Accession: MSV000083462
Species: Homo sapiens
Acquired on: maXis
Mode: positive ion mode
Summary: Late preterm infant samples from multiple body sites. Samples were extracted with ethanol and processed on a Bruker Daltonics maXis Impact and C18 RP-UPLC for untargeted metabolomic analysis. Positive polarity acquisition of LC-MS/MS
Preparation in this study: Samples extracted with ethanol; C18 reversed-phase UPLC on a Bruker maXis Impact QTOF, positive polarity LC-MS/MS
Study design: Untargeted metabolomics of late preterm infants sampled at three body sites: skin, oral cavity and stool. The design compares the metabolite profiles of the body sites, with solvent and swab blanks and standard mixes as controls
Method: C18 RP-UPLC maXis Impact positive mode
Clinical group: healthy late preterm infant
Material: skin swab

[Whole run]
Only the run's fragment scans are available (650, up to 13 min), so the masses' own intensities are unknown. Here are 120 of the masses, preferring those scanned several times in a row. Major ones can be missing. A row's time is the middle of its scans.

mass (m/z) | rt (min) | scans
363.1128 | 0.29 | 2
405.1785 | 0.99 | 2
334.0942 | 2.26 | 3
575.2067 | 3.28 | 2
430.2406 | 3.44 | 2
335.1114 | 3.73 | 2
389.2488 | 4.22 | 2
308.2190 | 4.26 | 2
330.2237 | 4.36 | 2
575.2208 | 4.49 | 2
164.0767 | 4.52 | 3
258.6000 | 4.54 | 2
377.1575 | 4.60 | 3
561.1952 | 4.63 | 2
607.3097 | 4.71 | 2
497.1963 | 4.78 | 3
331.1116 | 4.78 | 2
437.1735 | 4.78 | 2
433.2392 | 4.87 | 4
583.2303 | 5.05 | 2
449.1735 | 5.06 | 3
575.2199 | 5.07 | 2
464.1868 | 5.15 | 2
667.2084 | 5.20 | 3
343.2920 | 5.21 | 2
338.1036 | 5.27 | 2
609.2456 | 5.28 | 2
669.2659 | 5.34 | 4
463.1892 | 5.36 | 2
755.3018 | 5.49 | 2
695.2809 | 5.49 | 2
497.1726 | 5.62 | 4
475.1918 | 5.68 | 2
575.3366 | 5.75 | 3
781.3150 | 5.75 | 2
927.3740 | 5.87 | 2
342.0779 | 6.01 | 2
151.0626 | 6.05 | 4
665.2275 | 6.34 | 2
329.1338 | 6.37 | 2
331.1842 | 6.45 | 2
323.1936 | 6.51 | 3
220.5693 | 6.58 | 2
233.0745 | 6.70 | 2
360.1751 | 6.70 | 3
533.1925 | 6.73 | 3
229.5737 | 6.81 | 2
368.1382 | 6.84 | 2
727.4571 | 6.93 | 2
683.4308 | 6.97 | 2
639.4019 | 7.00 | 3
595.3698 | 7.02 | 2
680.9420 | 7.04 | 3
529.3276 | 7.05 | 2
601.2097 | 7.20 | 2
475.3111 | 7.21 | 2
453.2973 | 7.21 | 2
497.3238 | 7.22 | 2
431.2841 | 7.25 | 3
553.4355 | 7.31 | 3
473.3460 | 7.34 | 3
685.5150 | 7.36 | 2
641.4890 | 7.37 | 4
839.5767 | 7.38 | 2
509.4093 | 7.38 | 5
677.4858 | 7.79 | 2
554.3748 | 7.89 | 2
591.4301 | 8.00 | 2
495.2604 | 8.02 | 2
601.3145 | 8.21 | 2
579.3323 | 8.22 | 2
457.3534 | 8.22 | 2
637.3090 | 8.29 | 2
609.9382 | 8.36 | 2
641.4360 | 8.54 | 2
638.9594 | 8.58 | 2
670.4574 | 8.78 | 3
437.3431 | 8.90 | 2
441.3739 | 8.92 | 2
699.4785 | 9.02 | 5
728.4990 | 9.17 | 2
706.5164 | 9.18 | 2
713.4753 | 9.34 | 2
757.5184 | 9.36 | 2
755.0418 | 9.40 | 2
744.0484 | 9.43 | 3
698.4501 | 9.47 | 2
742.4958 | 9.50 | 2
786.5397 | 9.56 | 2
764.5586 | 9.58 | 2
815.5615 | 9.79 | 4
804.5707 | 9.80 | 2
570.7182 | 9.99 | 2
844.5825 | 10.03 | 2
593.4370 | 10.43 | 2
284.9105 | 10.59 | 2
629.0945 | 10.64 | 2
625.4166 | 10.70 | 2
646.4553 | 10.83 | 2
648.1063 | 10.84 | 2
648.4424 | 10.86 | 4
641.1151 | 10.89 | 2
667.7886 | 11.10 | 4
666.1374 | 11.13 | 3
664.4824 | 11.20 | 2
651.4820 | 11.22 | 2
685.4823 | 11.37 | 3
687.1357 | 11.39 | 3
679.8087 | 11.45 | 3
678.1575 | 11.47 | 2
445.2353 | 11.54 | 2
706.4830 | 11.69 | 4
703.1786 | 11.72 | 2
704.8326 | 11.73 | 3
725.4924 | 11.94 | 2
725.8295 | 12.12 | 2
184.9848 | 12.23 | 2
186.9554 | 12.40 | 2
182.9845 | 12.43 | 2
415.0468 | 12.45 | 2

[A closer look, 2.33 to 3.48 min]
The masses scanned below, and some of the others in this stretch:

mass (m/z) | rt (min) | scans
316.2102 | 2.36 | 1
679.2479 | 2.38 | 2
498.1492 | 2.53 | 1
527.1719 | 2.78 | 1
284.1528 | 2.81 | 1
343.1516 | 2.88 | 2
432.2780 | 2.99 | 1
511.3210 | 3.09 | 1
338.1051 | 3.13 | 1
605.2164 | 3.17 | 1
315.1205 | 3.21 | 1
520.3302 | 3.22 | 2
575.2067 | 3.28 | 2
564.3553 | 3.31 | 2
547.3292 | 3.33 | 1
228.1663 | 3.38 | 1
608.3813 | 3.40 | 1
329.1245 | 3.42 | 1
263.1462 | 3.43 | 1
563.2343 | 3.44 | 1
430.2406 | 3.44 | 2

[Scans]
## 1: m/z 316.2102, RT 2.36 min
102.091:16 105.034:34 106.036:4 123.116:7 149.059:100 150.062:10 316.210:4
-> Likely formula C16H29NO5 ([M+H]+, ion C16H30NO5+). A better scan would help confirm this.
Candidates for C16H29NO5 [M+H]+, with the chance of each:
  COC(=O)CCC(=O)OCCN1C(C)(C)CC(O)CC1(C)C, p=0.09
  CC1(C)CC(OC(=O)CCCC(=O)O)CC(C)(C)N1CCO (in silico), p=0.03
  none of these, p=0.88
Peak formulas, by exact mass:
  316.210 C16H30NO5+ (precursor)
  149.059 C9H9O2+
  123.116 C9H15+
  105.034 C7H5O+
  102.091 C5H12NO+

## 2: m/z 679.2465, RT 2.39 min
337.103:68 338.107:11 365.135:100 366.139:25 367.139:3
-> Ranked ion formulas (unconfirmed): C29H43O18+, score 0.37. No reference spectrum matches.

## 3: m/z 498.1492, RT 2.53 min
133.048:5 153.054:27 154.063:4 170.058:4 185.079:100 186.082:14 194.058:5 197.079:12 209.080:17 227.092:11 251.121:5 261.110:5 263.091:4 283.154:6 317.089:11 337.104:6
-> Ion formula probably C19H29N3NaO9S+. Another ion of the same compound would help confirm this.

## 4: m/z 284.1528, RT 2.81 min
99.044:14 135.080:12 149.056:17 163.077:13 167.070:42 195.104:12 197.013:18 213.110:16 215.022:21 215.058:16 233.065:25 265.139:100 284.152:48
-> Ion formula probably C13H24NaO5+. What was isolated is the M+1 isotope of that ion.

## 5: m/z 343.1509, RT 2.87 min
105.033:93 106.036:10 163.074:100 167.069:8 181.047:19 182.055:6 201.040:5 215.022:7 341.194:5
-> [M+H]+ of C20H22O5; best candidate, uncertain: Di(propylene glycol) dibenzoate, CC(COCC(C)OC(=O)c1ccccc1)OC(=O)c1ccccc1. Class: Benzene and substituted derivatives.
Candidates for C20H22O5 [M+H]+, with the chance of each:
  Di(propylene glycol) dibenzoate, CC(COCC(C)OC(=O)c1ccccc1)OC(=O)c1ccccc1, p=0.59
  2-(2-benzoyloxypropoxy)propyl benzoate, CC(COC(=O)c1ccccc1)OCC(C)OC(=O)c1ccccc1, p=0.11
  3-(3-benzoyloxypropoxy)propyl benzoate, O=C(OCCCOCCCOC(=O)c1ccccc1)c1ccccc1, p=0.10
  2-(1-benzoyloxypropan-2-yloxy)propyl benzoate, CC(COC(=O)c1ccccc1)OC(C)COC(=O)c1ccccc1, p=0.09
  none of these, p=0.11
Peak formulas, by exact mass:
  167.069 C9H11O3+
  163.074 C10H11O2+
  105.033 C7H5O+

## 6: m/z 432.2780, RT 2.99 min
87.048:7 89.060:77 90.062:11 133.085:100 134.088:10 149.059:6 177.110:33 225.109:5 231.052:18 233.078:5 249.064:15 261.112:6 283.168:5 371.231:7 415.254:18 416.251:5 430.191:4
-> Likely Nonaethylene glycol, OCCOCCOCCOCCOCCOCCOCCOCCOCCO (C18H38O10, [M+NH4]+). Class: Organooxygen compounds.
Candidates for C18H38O10 [M+NH4]+, with the chance of each:
  Nonaethylene glycol, OCCOCCOCCOCCOCCOCCOCCOCCOCCO, p=0.84
  none of these, p=0.16
Peak formulas, by exact mass:
  416.251 C17H38NO10+ (CH4 lost)
  415.254 C18H39O10+ (NH3 lost)
  371.231 C16H35O9+ (C2H7NO lost)
  149.059 C9H9O2+
  133.085 C6H13O3+
  89.060 C4H9O2+

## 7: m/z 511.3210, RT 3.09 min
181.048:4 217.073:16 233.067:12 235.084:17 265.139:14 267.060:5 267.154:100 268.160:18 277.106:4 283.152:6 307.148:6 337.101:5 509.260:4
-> Ion formula C26H48NaO8+; adduct and structure open. A better scan would help confirm this.
Peak formulas, by exact mass:
  267.154 C13H24NaO4+
  265.139 C13H22NaO4+
  235.084 C9H15O7+
  233.067 C9H13O7+
  217.073 C9H13O6+

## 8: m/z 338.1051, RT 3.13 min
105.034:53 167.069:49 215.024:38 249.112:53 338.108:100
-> [M+Na]+ of C18H18O5; best candidate, uncertain: Diethylene glycol dibenzoate, O=C(OCCOCCOC(=O)c1ccccc1)c1ccccc1. What was isolated is the M+1 isotope of that ion.

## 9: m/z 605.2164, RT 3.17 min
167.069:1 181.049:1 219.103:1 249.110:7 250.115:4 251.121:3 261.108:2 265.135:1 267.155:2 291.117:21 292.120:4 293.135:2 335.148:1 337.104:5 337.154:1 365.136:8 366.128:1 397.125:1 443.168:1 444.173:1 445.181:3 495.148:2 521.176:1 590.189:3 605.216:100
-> Likely Lyoniresinol 9'-glucoside, COc1cc(C2c3c(cc(OC)c(O)c3OC)CC(CO)C2COC2OC(CO)C(O)C(O)C2O)cc(OC)c1O or a close isomer (C28H38O13, [M+Na]+). Class: Lignan glycosides.
Peak formulas, by exact mass:
  605.216 C28H38NaO13+ (precursor)
  443.168 C22H28NaO8+
  397.125 C20H22NaO7+
  365.136 C20H22NaO5+
  337.154 C14H25O9+
  337.104 C18H18NaO5+
  267.155 C13H24NaO4+
  261.108 C13H18NaO4+
  219.103 C13H15O3+
  167.069 C7H12NaO3+

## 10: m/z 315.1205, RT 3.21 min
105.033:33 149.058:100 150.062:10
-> [M+H]+ of C18H18O5; best candidate, uncertain: Diethylene glycol dibenzoate, O=C(OCCOCCOC(=O)c1ccccc1)c1ccccc1. A better scan would help confirm this.
Candidates for C18H18O5 [M+H]+, with the chance of each:
  Diethylene glycol dibenzoate, O=C(OCCOCCOC(=O)c1ccccc1)c1ccccc1, p=0.64
  none of these, p=0.36
Peak formulas, by exact mass:
  149.058 C9H9O2+
  105.033 C7H5O+

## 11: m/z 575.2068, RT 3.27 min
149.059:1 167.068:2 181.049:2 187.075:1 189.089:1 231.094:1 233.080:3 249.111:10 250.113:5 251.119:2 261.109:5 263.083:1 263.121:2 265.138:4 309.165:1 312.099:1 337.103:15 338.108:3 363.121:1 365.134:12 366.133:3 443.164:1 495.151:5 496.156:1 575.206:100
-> Likely Lyoniside, COc1cc(C2c3c(cc(OC)c(O)c3OC)CC(CO)C2COC2OCC(O)C(O)C2O)cc(OC)c1O or a close isomer (C27H36O12, [M+Na]+).
Candidates for C27H36O12 [M+Na]+, with the chance of each:
  Lyoniside, COc1cc(C2c3c(cc(OC)c(O)c3OC)CC(CO)C2COC2OCC(O)C(O)C2O)cc(OC)c1O, p=0.43
  none of these, p=0.57
Peak formulas, by exact mass:
  575.206 C27H36NaO12+ (precursor)
  443.164 C22H28NaO8+
  365.134 C20H22NaO5+
  363.121 C20H20NaO5+
  337.103 C18H18NaO5+
  265.138 C13H22NaO4+
  261.109 C13H18NaO4+
  167.068 C7H12NaO3+

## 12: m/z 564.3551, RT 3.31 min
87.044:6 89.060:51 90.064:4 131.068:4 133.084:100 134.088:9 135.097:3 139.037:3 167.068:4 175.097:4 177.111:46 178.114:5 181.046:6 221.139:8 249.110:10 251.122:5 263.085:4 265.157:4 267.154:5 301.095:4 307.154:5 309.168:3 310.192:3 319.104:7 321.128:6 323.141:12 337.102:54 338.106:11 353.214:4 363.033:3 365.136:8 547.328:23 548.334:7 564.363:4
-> Best structure, with high confidence: dodecaethylene glycol, OCCOCCOCCOCCOCCOCCOCCOCCOCCOCCOCCOCCO (C24H50O13, [M+NH4]+). Class: Organooxygen compounds.
Candidates for C24H50O13 [M+NH4]+, with the chance of each:
  dodecaethylene glycol, OCCOCCOCCOCCOCCOCCOCCOCCOCCOCCOCCOCCO, p=0.91
  none of these, p=0.09
Peak formulas, by exact mass:
  564.363 C24H54NO13+ (precursor)
  548.334 C23H50NO13+ (CH4 lost)
  547.328 C24H51O13+ (NH3 lost)
  337.102 C9H21O13+
  307.154 C17H23O5+
  265.157 C19H21O+
  249.110 C14H17O4+
  221.139 C10H21O5+
  177.111 C8H17O4+
  175.097 C8H15O4+
  133.084 C6H13O3+
  89.060 C4H9O2+
  87.044 C4H7O2+

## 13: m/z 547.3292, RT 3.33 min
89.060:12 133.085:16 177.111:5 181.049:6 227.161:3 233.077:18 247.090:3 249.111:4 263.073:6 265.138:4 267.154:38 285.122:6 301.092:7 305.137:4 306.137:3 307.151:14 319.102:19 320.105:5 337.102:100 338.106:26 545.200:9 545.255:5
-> Comes out with scan 12, and the two masses fit one molecule, C24H50O13, as [M+NH4]+ there and [M+H]+ here. [M+H]+ of C24H50O13; best candidate, uncertain: dodecaethylene glycol, OCCOCCOCCOCCOCCOCCOCCOCCOCCOCCOCCOCCO. Class: Organooxygen compounds. A better scan would help confirm this.
Candidates for C24H50O13 [M+H]+, with the chance of each:
  dodecaethylene glycol, OCCOCCOCCOCCOCCOCCOCCOCCOCCOCCOCCOCCO, p=0.70
  none of these, p=0.30
Peak formulas, by exact mass:
  337.102 C9H21O13+
  249.111 C14H17O4+
  181.049 C9H9O4+
  177.111 C8H17O4+
  133.085 C6H13O3+
  89.060 C4H9O2+

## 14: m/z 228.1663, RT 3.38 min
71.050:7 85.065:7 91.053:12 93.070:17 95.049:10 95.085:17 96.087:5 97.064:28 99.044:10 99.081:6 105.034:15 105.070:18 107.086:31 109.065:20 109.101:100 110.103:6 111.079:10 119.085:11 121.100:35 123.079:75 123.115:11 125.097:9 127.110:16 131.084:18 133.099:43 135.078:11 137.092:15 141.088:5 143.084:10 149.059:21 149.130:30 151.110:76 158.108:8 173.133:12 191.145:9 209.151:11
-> Ion formula probably C13H23O3+. What was isolated is the M+1 isotope of that ion.

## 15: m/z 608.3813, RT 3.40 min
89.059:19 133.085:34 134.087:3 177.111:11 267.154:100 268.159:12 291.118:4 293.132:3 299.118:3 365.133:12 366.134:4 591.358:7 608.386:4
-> Ion formula C26H58NO14+; adduct and structure open. Much of the strong signal is not assigned to this ion.

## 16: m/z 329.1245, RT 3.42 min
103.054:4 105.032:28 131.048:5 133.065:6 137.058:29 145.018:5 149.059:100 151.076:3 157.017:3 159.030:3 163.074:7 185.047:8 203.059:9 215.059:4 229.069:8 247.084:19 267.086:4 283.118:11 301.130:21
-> Neutral losses: CO to 301.130, CH2O2 to 283.118, C6H12O6 to 149.059. Ranked ion formulas (unconfirmed): C16H17N4O4+, score 0.39. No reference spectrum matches.

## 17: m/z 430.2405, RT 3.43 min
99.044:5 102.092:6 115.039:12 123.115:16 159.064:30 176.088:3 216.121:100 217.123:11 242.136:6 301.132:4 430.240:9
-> Likely COC(=O)CCC(=O)OCCN1C(C)(C)CC(OC(=O)CCC(=O)OC)CC1(C)C (C21H35NO8, [M+H]+). Class: Carboxylic acids and derivatives.
Candidates for C21H35NO8 [M+H]+, with the chance of each:
  COC(=O)CCC(=O)OCCN1C(C)(C)CC(OC(=O)CCC(=O)OC)CC1(C)C, p=0.78
  none of these, p=0.22
Peak formulas, by exact mass:
  430.240 C21H36NO8+ (precursor)
  301.132 C14H21O7+
  216.121 C10H18NO4+
  159.064 C7H11O4+
  123.115 C9H15+
  115.039 C5H7O3+
  102.092 C5H12NO+
  99.044 C5H7O2+

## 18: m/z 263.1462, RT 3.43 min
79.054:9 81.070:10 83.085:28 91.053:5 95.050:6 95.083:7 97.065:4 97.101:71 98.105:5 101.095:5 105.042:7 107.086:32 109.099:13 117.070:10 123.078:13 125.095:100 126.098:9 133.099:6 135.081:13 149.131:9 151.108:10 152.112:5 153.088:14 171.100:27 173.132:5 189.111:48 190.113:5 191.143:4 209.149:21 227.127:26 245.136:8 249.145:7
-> Probably MG 9:1;O2, C12H22O6, as [M+H]+.
Peak formulas, by exact mass:
  245.136 C12H21O5+ (H2O lost)
  227.127 C12H19O4+ (2 H2O lost)
  189.111 C9H17O4+ (C3H6O2 lost)
  171.100 C9H15O3+ (C3H8O3 lost)
  149.131 C11H17+
  135.081 C9H11O+
  125.095 C8H13O+
  117.070 C9H9+
  107.086 C8H11+
  101.095 C6H13O+
  97.101 C7H13+
  97.065 C6H9O+
  95.050 C6H7O+
  91.053 C7H7+
  83.085 C6H11+
  81.070 C6H9+
  79.054 C6H7+

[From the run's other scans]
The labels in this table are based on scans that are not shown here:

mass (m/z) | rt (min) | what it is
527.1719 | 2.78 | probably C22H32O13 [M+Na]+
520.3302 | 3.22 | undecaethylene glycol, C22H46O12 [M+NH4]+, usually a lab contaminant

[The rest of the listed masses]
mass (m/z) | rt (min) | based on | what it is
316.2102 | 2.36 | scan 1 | probably C16H29NO5 [M+H]+
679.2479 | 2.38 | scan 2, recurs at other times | unknown (perhaps background, or a peak's tail)
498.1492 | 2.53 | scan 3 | tentatively C19H29N3NaO9S+
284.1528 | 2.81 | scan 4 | perhaps an isotope peak of C13H24NaO5+
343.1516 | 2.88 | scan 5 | tentatively Di(propylene glycol) dibenzoate, C20H22O5 [M+H]+, usually a lab contaminant
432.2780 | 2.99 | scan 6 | likely Nonaethylene glycol, C18H38O10 [M+NH4]+, usually a lab contaminant
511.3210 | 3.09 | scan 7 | probably C26H48NaO8+
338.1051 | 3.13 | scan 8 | perhaps an isotope peak of C18H18NaO5+
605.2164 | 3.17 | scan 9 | likely Lyoniresinol 9'-glucoside or an isomer, C28H38O13 [M+Na]+
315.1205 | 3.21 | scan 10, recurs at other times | tentatively Diethylene glycol dibenzoate, C18H18O5 [M+H]+, usually a lab contaminant (perhaps background, or a peak's tail)
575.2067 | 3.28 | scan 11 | likely Lyoniside or an isomer, C27H36O12 [M+Na]+
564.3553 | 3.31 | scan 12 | dodecaethylene glycol, C24H50O13 [M+NH4]+, usually a lab contaminant
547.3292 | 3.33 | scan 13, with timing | probably [M+H]+ of the molecule that gives 564.3553 (dodecaethylene glycol), usually a lab contaminant
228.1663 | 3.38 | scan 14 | perhaps an isotope peak of C13H23O3+
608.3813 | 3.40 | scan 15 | probably C26H58NO14+ (the spectrum may be mixed)
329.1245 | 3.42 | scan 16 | unknown
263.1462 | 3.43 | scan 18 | likely MG 9:1;O2, C12H22O6 [M+H]+
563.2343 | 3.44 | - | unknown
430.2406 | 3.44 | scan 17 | likely COC(=O)CCC(=O)OCCN1C(C)(C)CC(OC(=O)CCC(=O)OC)CC1(C)C, C21H35NO8 [M+H]+, usually a lab contaminant

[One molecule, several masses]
- At 3.31 min, 2 masses probably come from one molecule, dodecaethylene glycol (C24H50O13), usually a lab contaminant: 564.3553 [M+NH4]+ and 547.3292 [M+H]+.